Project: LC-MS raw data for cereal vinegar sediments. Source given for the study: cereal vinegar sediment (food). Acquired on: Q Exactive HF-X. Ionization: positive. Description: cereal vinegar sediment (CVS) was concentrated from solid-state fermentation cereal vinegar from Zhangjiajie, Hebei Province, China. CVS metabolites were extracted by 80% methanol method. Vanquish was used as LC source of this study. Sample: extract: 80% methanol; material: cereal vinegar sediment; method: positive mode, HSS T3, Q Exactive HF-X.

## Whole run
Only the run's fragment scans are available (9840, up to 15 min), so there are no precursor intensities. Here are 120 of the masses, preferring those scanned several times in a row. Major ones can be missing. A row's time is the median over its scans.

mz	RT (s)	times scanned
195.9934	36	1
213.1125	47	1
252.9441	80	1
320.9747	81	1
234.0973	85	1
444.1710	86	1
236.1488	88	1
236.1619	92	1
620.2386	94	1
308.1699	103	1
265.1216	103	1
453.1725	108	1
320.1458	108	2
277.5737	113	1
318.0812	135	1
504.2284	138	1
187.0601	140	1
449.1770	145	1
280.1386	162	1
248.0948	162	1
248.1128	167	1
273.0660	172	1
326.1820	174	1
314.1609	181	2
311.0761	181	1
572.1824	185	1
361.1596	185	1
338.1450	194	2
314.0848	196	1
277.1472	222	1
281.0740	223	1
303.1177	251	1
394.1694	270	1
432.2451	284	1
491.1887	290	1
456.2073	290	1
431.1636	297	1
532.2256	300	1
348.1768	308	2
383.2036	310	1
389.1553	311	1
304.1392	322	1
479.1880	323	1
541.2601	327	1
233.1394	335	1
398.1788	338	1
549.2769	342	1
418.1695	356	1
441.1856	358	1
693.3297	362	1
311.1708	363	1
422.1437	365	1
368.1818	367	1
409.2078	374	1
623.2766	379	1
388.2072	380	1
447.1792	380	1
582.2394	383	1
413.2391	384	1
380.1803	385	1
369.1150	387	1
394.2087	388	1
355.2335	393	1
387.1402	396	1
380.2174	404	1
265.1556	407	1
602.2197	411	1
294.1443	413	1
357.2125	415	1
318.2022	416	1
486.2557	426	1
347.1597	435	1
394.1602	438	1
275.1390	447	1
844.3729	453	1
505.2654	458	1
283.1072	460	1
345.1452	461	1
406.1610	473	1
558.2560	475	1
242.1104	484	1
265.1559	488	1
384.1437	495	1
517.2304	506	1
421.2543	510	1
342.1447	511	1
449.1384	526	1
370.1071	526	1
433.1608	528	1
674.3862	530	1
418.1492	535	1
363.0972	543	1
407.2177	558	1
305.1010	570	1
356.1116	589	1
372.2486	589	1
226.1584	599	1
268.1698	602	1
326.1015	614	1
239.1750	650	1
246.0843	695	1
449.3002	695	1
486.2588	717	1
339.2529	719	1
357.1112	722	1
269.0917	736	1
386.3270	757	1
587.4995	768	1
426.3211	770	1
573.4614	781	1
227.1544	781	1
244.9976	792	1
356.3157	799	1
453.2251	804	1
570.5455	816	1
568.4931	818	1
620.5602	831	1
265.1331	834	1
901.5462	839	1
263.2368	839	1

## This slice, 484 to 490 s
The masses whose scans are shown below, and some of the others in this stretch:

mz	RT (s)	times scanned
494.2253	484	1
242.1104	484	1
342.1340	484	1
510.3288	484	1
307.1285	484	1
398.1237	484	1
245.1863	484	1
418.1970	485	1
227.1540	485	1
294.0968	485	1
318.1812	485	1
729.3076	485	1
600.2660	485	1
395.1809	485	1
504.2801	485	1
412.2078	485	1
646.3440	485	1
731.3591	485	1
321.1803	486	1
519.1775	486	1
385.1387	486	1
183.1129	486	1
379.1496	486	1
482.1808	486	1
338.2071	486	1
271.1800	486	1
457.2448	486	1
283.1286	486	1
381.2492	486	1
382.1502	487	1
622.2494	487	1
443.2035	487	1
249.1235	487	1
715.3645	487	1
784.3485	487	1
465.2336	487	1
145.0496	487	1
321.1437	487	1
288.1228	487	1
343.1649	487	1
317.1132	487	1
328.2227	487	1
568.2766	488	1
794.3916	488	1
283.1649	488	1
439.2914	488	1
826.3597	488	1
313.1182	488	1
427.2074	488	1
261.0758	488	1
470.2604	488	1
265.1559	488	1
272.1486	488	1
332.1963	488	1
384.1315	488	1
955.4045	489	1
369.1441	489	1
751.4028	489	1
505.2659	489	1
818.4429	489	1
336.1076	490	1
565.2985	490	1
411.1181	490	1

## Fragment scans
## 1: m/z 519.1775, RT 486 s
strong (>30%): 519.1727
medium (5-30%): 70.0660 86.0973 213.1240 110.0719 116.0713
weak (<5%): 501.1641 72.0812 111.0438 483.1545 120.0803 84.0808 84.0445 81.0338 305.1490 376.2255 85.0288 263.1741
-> Small ions: 116.0713 C5H10NO2+, 110.0719 C5H8N3+, 86.0973 C5H12N+, 85.0288 C4H5O2+, 84.0808 C5H10N+, 84.0445 C4H6NO+, 81.0338 C5H5O+, 72.0812 C4H10N+, 70.0660 C4H8N+.

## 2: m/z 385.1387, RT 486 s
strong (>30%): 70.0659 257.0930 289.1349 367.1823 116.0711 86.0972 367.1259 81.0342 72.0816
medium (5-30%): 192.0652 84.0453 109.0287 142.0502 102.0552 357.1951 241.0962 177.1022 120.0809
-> Tentative formulas, best first: C20H21N2O6+ 0.55. If right, neutral C20H20N2O6, [M+H]+. If C20H21N2O6+: fragments: 289.1349 C19H17N2O+, 257.0930 C14H13N2O3+, 177.1022 C10H13N2O+, 142.0502 C6H8NO3+, 120.0809 C8H10N+, 116.0711 C5H10NO2+, 109.0287 C6H5O2+, 102.0552 C4H8NO2+, 86.0972 C5H12N+, 84.0453 C4H6NO+, 81.0342 C5H5O+, 72.0816 C4H10N+, 70.0659 C4H8N+.

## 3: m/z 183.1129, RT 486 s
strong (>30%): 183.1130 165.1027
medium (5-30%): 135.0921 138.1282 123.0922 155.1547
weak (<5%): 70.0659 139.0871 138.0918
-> Composition C9H15N2O2+; not identified further. Confidence 0.99.
Annotated peaks: m/z 70.0659 C4H8N+ (loss of C5H7NO2); m/z 123.0922 C7H11N2+ (loss of C2H4O2); m/z 135.0921 C8H11N2+ (loss of CH4O2); m/z 139.0871 C7H11N2O+ (loss of C2H4O); m/z 165.1027 C9H13N2O+ (loss of H2O); m/z 183.1130 C9H15N2O2+ precursor

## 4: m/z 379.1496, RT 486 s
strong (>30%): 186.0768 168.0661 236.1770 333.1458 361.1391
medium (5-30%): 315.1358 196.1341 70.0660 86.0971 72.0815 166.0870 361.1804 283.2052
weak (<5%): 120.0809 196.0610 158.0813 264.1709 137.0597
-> Likely formula C18H22N2O7 ([M+H]+, ion C18H23N2O7+). Confidence 0.96.
Annotated peaks: m/z 70.0660 C4H8N+; m/z 72.0815 C4H10N+; m/z 86.0971 C5H12N+; m/z 120.0809 C8H10N+; m/z 137.0597 C8H9O2+; m/z 158.0813 C7H12NO3+; m/z 166.0870 C9H12NO2+; m/z 168.0661 C8H10NO3+; m/z 186.0768 C8H12NO4+ (loss of C10H11NO3); m/z 196.0610 C9H10NO4+ (loss of C9H13NO3); m/z 196.1341 C11H18NO2+ (loss of C7H5NO5); m/z 315.1358 C17H19N2O4+ (loss of CH2O2 + H2O); m/z 333.1458 C17H21N2O5+ (loss of CH2O2)

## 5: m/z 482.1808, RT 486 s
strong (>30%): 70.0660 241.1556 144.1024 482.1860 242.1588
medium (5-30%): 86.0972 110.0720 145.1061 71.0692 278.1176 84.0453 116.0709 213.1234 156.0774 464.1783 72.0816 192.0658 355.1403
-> Small ions: 156.0774 C6H10N3O2+, 144.1024 C7H14NO2+, 116.0709 C5H10NO2+, 110.0720 C5H8N3+, 86.0972 C5H12N+, 84.0453 C4H6NO+, 72.0816 C4H10N+, 70.0660 C4H8N+.

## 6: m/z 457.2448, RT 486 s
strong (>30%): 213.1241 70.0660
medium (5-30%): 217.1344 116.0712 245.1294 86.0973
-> Composition C24H33N4O5+; not identified further. Confidence 1.00. Likely class: Polypeptides.
Annotated peaks: m/z 70.0660 C4H8N+; m/z 86.0973 C5H12N+; m/z 116.0712 C5H10NO2+; m/z 213.1241 C10H17N2O3+; m/z 217.1344 C13H17N2O+; m/z 245.1294 C14H17N2O2+

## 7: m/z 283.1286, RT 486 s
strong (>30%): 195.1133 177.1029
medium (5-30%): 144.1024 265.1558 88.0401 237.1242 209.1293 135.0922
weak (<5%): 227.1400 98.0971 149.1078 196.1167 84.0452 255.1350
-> Composition C13H19N2O5+; not identified further. Confidence 0.99.
Annotated peaks: m/z 88.0401 C3H6NO2+ (loss of C10H13NO3); m/z 98.0971 C6H12N+ (loss of C7H7NO5); m/z 135.0922 C8H11N2+ (loss of C5H8O5); m/z 144.1024 C7H14NO2+ (loss of C6H5NO3); m/z 149.1078 C9H13N2+ (loss of C4H6O5); m/z 177.1029 C10H13N2O+ (loss of C3H6O4); m/z 195.1133 C10H15N2O2+ (loss of C3H4O3); m/z 209.1293 C11H17N2O2+ (loss of C2H2O3); m/z 227.1400 C11H19N2O3+ (loss of C2O2); m/z 237.1242 C12H17N2O3+ (loss of CH2O2)

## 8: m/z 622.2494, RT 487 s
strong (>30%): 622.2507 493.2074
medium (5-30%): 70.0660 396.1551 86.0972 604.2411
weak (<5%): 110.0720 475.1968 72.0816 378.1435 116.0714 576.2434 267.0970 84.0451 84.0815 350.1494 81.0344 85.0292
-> Likely formula C29H37N5O9 ([M+Na]+, ion C29H37N5NaO9+). This ion alone may not settle the call. Confidence 0.82.
Annotated peaks: m/z 70.0660 C4H8N+; m/z 72.0816 C4H10N+; m/z 86.0972 C5H12N+; m/z 110.0720 C5H8N3+; m/z 116.0714 C5H10NO2+; m/z 267.0970 C10H16N2NaO5+; m/z 396.1551 C19H23N3NaO5+; m/z 493.2074 C24H30N4NaO6+ (loss of C5H7NO3); m/z 604.2411 C29H35N5NaO8+ (loss of H2O); m/z 622.2507 C29H37N5NaO9+ precursor

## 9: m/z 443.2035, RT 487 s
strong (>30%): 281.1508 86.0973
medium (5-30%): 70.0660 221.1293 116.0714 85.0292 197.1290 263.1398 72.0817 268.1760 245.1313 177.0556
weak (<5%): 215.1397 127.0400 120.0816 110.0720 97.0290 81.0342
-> Best ion formula, uncertain: C20H31N2O9+. Confidence 0.56.
Annotated peaks: m/z 70.0660 C4H8N+; m/z 72.0817 C4H10N+; m/z 81.0342 C5H5O+; m/z 85.0292 C4H5O2+; m/z 86.0973 C5H12N+; m/z 97.0290 C5H5O2+; m/z 116.0714 C5H10NO2+; m/z 120.0816 C8H10N+; m/z 127.0400 C6H7O3+; m/z 177.0556 C10H9O3+; m/z 197.1290 C10H17N2O2+; m/z 215.1397 C10H19N2O3+; m/z 221.1293 C12H17N2O2+; m/z 263.1398 C14H19N2O3+ (loss of C6H12O6); m/z 268.1760 C11H26NO6+ (loss of C9H5NO3); m/z 281.1508 C14H21N2O4+ (loss of C6H10O5)

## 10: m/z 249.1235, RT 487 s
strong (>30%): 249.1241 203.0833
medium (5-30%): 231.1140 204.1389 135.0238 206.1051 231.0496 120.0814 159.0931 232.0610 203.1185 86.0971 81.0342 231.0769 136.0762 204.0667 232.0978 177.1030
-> Best ion formula, uncertain: C13H17N2O3+. Confidence 0.81.
Annotated peaks: m/z 81.0342 C5H5O+ (loss of C8H12N2O2); m/z 86.0971 C5H12N+ (loss of C8H5NO3); m/z 120.0814 C8H10N+ (loss of C5H7NO3); m/z 136.0762 C8H10NO+ (loss of C5H7NO2); m/z 159.0931 C10H11N2+ (loss of C3H6O3); m/z 177.1030 C10H13N2O+ (loss of C3H4O2); m/z 203.0833 C11H11N2O2+ (loss of C2H6O); m/z 203.1185 C12H15N2O+ (loss of CH2O2); m/z 204.0667 C11H10NO3+ (loss of C2H7N); m/z 206.1051 C11H14N2O2+•; m/z 231.1140 C13H15N2O2+ (loss of H2O); m/z 232.0978 C13H14NO3+ (loss of NH3); m/z 249.1241 C13H17N2O3+ precursor

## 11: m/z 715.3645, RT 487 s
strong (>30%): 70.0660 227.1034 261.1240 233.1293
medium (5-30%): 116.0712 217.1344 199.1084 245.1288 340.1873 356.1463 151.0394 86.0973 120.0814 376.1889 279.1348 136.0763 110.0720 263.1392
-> [M+H]+ of C35H50N6O10; a weak lead is CC(C)CC(NC(=O)C1CCCN1C(=O)C(Cc1ccc(O)cc1)NC(=O)C1CCCN1C(=O)C(N)CCC(=O)O)C(=O)N1CCCC1C(=O)O or something close to it. Confidence 0.51.
Annotated peaks: m/z 70.0660 C4H8N+; m/z 86.0973 C5H12N+; m/z 110.0720 C5H8N3+; m/z 116.0712 C5H10NO2+; m/z 120.0814 C8H10N+; m/z 136.0763 C8H10NO+; m/z 151.0394 C8H7O3+; m/z 199.1084 C9H15N2O3+; m/z 217.1344 C13H17N2O+; m/z 227.1034 C10H15N2O4+; m/z 233.1293 C13H17N2O2+; m/z 245.1288 C14H17N2O2+; m/z 261.1240 C14H17N2O3+; m/z 279.1348 C14H19N2O4+; m/z 340.1873 C16H26N3O5+; m/z 356.1463 C15H22N3O7+; m/z 376.1889 C19H26N3O5+

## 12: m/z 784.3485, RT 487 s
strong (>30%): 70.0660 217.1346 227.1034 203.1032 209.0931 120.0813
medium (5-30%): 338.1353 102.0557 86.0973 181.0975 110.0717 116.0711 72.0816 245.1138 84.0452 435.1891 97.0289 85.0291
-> Small ions: 120.0813 C8H10N+, 116.0711 C5H10NO2+, 110.0717 C5H8N3+, 102.0557 C4H8NO2+, 97.0289 C5H5O2+, 86.0973 C5H12N+, 85.0291 C4H5O2+, 84.0452 C4H6NO+, 72.0816 C4H10N+, 70.0660 C4H8N+.

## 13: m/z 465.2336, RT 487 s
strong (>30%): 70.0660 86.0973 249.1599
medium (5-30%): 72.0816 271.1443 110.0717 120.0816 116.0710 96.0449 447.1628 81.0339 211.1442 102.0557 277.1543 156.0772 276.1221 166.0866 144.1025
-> Small ions: 156.0772 C6H10N3O2+, 144.1025 C7H14NO2+, 120.0816 C8H10N+, 116.0710 C5H10NO2+, 110.0717 C5H8N3+, 102.0557 C4H8NO2+, 96.0449 C5H6NO+, 86.0973 C5H12N+, 81.0339 C5H5O+, 72.0816 C4H10N+, 70.0660 C4H8N+.

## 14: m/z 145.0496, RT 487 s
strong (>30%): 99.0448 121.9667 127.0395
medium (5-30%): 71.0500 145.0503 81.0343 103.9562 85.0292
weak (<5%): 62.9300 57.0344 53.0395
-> Composition C6H9O4+; not identified further. Confidence 0.99.
Annotated peaks: m/z 71.0500 C4H7O+ (loss of C2H2O3); m/z 81.0343 C5H5O+ (loss of CH2O2 + H2O); m/z 85.0292 C4H5O2+ (loss of C2H4O2); m/z 99.0448 C5H7O2+ (loss of CH2O2); m/z 127.0395 C6H7O3+ (loss of H2O); m/z 145.0503 C6H9O4+ precursor

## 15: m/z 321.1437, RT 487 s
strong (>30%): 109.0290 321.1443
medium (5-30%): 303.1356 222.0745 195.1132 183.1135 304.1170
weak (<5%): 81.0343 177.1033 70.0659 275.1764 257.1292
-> Best ion formula, uncertain: C16H21N2O5+. This scan alone may not settle the call. Confidence 0.86.
Annotated peaks: m/z 70.0659 C4H8N+; m/z 81.0343 C5H5O+; m/z 109.0290 C6H5O2+; m/z 177.1033 C10H13N2O+ (loss of C6H8O4); m/z 183.1135 C9H15N2O2+ (loss of C7H6O3); m/z 195.1132 C10H15N2O2+ (loss of C6H6O3); m/z 303.1356 C16H19N2O4+ (loss of H2O); m/z 321.1443 C16H21N2O5+ precursor

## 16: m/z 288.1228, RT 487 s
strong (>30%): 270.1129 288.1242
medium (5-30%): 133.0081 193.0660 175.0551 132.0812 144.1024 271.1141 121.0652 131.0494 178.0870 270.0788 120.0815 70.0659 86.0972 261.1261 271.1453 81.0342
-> Likely formula C16H17NO4 ([M+H]+, ion C16H18NO4+). Confidence 0.86.
Annotated peaks: m/z 70.0659 C4H8N+; m/z 81.0342 C5H5O+; m/z 86.0972 C5H12N+; m/z 120.0815 C8H10N+ (loss of C8H8O4); m/z 121.0652 C8H9O+ (loss of C8H9NO3); m/z 131.0494 C9H7O+ (loss of C7H11NO3); m/z 132.0812 C9H10N+ (loss of C7H8O4); m/z 178.0870 C10H12NO2+ (loss of C6H6O2); m/z 193.0660 C14H9O+; m/z 270.1129 C16H16NO3+ (loss of H2O); m/z 288.1242 C16H18NO4+ precursor

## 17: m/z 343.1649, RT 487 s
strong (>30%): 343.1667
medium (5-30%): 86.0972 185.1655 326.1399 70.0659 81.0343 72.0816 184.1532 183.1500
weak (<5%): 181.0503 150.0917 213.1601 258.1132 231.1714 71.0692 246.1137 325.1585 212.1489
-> Best ion formula, uncertain: C19H23N2O4+. Confidence 0.84.
Annotated peaks: m/z 70.0659 C4H8N+; m/z 72.0816 C4H10N+; m/z 81.0343 C5H5O+; m/z 86.0972 C5H12N+; m/z 150.0917 C9H12NO+ (loss of C10H11NO3); m/z 181.0503 C9H9O4+ (loss of C10H14N2); m/z 246.1137 C14H16NO3+ (loss of C5H7NO); m/z 258.1132 C15H16NO3+ (loss of C4H7NO); m/z 326.1399 C19H20NO4+ (loss of NH3); m/z 343.1667 C19H23N2O4+ precursor

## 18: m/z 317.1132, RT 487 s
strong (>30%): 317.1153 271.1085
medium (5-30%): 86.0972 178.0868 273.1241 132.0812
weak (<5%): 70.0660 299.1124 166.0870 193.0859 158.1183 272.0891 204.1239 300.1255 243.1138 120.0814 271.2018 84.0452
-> Best ion formula, uncertain: C16H17N2O5+. Confidence 0.82.
Annotated peaks: m/z 70.0660 C4H8N+; m/z 84.0452 C4H6NO+; m/z 120.0814 C8H10N+ (loss of C8H7NO5); m/z 132.0812 C9H10N+ (loss of C7H7NO5); m/z 166.0870 C9H12NO2+ (loss of C7H5NO3); m/z 178.0868 C10H12NO2+ (loss of C6H5NO3); m/z 193.0859 C11H13O3+ (loss of C5H4N2O2); m/z 243.1138 C14H15N2O2+ (loss of C2H2O3); m/z 271.1085 C15H15N2O3+ (loss of CH2O2); m/z 273.1241 C15H17N2O3+ (loss of CO2); m/z 317.1153 C16H17N2O5+ precursor

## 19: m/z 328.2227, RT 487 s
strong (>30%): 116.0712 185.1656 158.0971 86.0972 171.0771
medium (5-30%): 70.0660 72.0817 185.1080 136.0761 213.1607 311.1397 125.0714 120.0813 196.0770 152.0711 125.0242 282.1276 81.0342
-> [M+H]+ of C16H29N3O4; a weak lead is Val-Ile-Pro, CCC(C)C(NC(=O)C(N)C(C)C)C(=O)N1CCCC1C(=O)O or something close to it. Confidence 0.50. Likely class: Carboxylic acids and derivatives.
Annotated peaks: m/z 70.0660 C4H8N+; m/z 72.0817 C4H10N+; m/z 81.0342 C5H5O+; m/z 86.0972 C5H12N+; m/z 116.0712 C5H10NO2+; m/z 120.0813 C8H10N+; m/z 125.0242 C6H5O3+; m/z 125.0714 C6H9N2O+; m/z 136.0761 C8H10NO+ (loss of C8H20N2O3); m/z 152.0711 C8H10NO2+ (loss of C8H20N2O2); m/z 158.0971 C11H12N+; m/z 171.0771 C7H11N2O3+ (loss of C9H19NO); m/z 185.1656 C10H21N2O+ (loss of C6H9NO3); m/z 213.1607 C11H21N2O2+ (loss of C5H9NO2)

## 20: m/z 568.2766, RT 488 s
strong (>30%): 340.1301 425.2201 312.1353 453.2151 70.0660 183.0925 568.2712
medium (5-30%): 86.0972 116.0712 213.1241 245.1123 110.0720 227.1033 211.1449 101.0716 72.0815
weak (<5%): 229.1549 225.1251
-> Likely formula C29H37N5O7 ([M+H]+, ion C29H38N5O7+). Confidence 0.86.
Annotated peaks: m/z 70.0660 C4H8N+; m/z 72.0815 C4H10N+; m/z 86.0972 C5H12N+; m/z 101.0716 C4H9N2O+; m/z 110.0720 C5H8N3+; m/z 116.0712 C5H10NO2+; m/z 183.0925 C12H11N2+; m/z 211.1449 C11H19N2O2+; m/z 213.1241 C10H17N2O3+; m/z 225.1251 C11H17N2O3+; m/z 227.1033 C10H15N2O4+; m/z 229.1549 C11H21N2O3+; m/z 312.1353 C17H18N3O3+; m/z 340.1301 C18H18N3O4+; m/z 425.2201 C23H29N4O4+ (loss of C6H9NO3); m/z 453.2151 C24H29N4O5+ (loss of C5H9NO2)

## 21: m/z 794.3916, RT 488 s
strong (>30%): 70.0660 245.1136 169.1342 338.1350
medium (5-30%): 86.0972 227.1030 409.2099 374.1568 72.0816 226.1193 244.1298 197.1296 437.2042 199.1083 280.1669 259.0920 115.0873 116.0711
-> Small ions: 169.1342 C9H17N2O+, 116.0711 C5H10NO2+, 115.0873 C5H11N2O+, 86.0972 C5H12N+, 72.0816 C4H10N+, 70.0660 C4H8N+.

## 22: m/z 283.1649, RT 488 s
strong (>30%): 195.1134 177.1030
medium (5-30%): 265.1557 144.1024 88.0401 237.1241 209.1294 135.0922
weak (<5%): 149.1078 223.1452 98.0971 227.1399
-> Likely formula C14H22N2O4 ([M+H]+, ion C14H23N2O4+). Confidence 0.86.
Annotated peaks: m/z 88.0401 C3H6NO2+ (loss of C11H17NO2); m/z 135.0922 C8H11N2+ (loss of C6H12O4); m/z 144.1024 C7H14NO2+ (loss of C7H9NO2); m/z 149.1078 C9H13N2+ (loss of C5H10O4); m/z 177.1030 C10H13N2O+ (loss of C4H10O3); m/z 195.1134 C10H15N2O2+ (loss of C4H8O2); m/z 209.1294 C11H17N2O2+ (loss of C3H6O2); m/z 223.1452 C12H19N2O2+ (loss of C2H4O2); m/z 237.1241 C12H17N2O3+ (loss of C2H6O); m/z 265.1557 C14H21N2O3+ (loss of H2O)

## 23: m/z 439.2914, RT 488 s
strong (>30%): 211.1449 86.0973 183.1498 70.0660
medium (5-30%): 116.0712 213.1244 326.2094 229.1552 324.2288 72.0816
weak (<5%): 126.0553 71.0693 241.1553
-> Likely formula C22H38N4O5 ([M+H]+, ion C22H39N4O5+). Confidence 0.95. Likely class: Polypeptides.
Annotated peaks: m/z 70.0660 C4H8N+; m/z 72.0816 C4H10N+; m/z 86.0973 C5H12N+; m/z 116.0712 C5H10NO2+; m/z 183.1498 C10H19N2O+; m/z 211.1449 C11H19N2O2+; m/z 213.1244 C10H17N2O3+; m/z 229.1552 C11H21N2O3+; m/z 324.2288 C17H30N3O3+ (loss of C5H9NO2); m/z 326.2094 C16H28N3O4+ (loss of C6H11NO)
Chance of each structure for C22H38N4O5 [M+H]+: CC(C)CC(N)C(=O)N1CCCC1C(=O)NC(CC(C)C)C(=O)N1CCCC1C(=O)O (in silico), p=0.07; CCC(C)C(N)C(=O)N1CCCC1C(=O)NC(CC(C)C)C(=O)N1CCCC1C(=O)O (in silico), p=0.04; CCC(C)C(NC(=O)C1CCCN1C(=O)C(N)CC(C)C)C(=O)N1CCCC1C(=O)O (in silico), p=0.03; other, p=0.86

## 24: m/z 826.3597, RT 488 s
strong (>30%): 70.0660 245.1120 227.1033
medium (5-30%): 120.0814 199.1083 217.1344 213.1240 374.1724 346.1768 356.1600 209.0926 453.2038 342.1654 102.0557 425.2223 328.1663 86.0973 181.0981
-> Small ions: 120.0814 C8H10N+, 102.0557 C4H8NO2+, 86.0973 C5H12N+, 70.0660 C4H8N+.

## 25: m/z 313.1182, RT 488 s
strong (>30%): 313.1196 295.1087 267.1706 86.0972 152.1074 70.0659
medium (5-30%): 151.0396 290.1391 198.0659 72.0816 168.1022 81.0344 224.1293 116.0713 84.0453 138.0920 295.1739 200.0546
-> Likely formula C17H16N2O4 ([M+H]+, ion C17H17N2O4+). Confidence 0.74.
Annotated peaks: m/z 70.0659 C4H8N+; m/z 72.0816 C4H10N+; m/z 81.0344 C5H5O+; m/z 84.0453 C4H6NO+; m/z 116.0713 C5H10NO2+ (loss of C12H7NO2); m/z 138.0920 C8H12NO+ (loss of C9H5NO3); m/z 151.0396 C8H7O3+ (loss of C9H10N2O); m/z 295.1087 C17H15N2O3+ (loss of H2O); m/z 313.1196 C17H17N2O4+ precursor

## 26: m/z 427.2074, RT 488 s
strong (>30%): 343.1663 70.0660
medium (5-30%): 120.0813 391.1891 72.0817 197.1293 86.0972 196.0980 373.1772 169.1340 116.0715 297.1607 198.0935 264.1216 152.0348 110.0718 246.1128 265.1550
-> Likely formula C20H30N2O8 ([M+H]+, ion C20H31N2O8+). Confidence 0.84.
Annotated peaks: m/z 70.0660 C4H8N+; m/z 72.0817 C4H10N+; m/z 86.0972 C5H12N+; m/z 116.0715 C5H10NO2+; m/z 120.0813 C8H10N+; m/z 152.0348 C7H6NO3+; m/z 169.1340 C9H17N2O+; m/z 196.0980 C10H14NO3+; m/z 197.1293 C10H17N2O2+; m/z 246.1128 C14H16NO3+ (loss of C6H15NO5); m/z 265.1550 C14H21N2O3+ (loss of C6H10O5); m/z 297.1607 C18H21N2O2+; m/z 343.1663 C19H23N2O4+; m/z 373.1772 C20H25N2O5+ (loss of 3 H2O); m/z 391.1891 C20H27N2O6+ (loss of 2 H2O)

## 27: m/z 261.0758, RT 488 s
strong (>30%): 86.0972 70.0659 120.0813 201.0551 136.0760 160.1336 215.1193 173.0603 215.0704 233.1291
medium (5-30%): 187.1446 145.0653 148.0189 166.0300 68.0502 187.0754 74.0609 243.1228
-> Neutral losses: CH2O2 to 215.0704, C2H4O2 to 201.0551, C2H2O3 to 187.0754. Small ions: 86.0972 C5H12N+, 74.0609 C3H8NO+, 70.0659 C4H8N+, 68.0502 C4H6N+.

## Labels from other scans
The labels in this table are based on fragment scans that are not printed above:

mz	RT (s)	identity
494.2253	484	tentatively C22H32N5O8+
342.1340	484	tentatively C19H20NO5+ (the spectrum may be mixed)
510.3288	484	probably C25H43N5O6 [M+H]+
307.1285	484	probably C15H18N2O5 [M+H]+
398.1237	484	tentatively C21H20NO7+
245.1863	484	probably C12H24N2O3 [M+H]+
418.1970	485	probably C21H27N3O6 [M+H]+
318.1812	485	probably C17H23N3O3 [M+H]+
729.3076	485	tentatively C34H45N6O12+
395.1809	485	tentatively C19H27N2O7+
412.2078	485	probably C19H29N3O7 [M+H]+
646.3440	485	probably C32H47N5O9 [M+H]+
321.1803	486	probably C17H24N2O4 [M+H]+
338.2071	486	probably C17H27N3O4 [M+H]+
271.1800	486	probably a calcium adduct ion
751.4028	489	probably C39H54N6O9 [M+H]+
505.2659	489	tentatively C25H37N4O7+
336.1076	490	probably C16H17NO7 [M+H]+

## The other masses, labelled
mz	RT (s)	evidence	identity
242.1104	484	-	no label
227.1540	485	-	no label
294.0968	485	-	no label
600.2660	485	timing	probably [M+H]+ of the molecule that gives 622.2494 (C29H37N5O9)
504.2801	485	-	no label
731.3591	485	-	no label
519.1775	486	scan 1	no label
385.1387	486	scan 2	no label
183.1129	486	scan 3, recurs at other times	C9H15N2O2+ (perhaps background, or a peak's tail)
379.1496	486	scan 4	probably C18H22N2O7 [M+H]+
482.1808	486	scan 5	no label
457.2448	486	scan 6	C24H33N4O5+
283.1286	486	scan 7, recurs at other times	C13H19N2O5+ (perhaps background, or a peak's tail)
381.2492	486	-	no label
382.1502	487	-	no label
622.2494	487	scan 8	probably C29H37N5O9 [M+Na]+
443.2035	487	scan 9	tentatively C20H31N2O9+
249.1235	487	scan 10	tentatively C13H17N2O3+
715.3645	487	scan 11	tentatively CC(C)CC(NC(=O)C1CCCN1C(=O)C(Cc1ccc(O)cc1)NC(=O)C1CCCN1C(=O)C(N)CCC(=O)O)C(=O)N1CCCC1C(=O)O or an isomer, C35H50N6O10 [M+H]+
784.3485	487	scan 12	no label
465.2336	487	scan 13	no label
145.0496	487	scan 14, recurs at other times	C6H9O4+ (perhaps background, or a peak's tail)
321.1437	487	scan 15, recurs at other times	tentatively C16H21N2O5+ (perhaps background, or a peak's tail)
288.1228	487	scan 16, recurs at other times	probably C16H17NO4 [M+H]+ (perhaps background, or a peak's tail)
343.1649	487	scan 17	tentatively C19H23N2O4+
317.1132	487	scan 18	tentatively C16H17N2O5+
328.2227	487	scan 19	tentatively Val-Ile-Pro or an isomer, C16H29N3O4 [M+H]+
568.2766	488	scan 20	probably C29H37N5O7 [M+H]+
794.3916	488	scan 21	no label
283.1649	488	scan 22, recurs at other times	probably C14H22N2O4 [M+H]+ (perhaps background, or a peak's tail)
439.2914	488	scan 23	probably C22H38N4O5 [M+H]+
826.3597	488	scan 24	no label
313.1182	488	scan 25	probably C17H16N2O4 [M+H]+
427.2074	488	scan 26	probably C20H30N2O8 [M+H]+
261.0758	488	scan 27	no label
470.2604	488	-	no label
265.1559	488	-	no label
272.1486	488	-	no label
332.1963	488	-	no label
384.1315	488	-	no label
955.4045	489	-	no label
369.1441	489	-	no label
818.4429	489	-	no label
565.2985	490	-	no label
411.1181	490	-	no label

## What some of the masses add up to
- At 487 s, 2 masses probably come from one molecule, C29H37N5O9: 622.2494 [M+Na]+ and 600.2660 [M+H]+.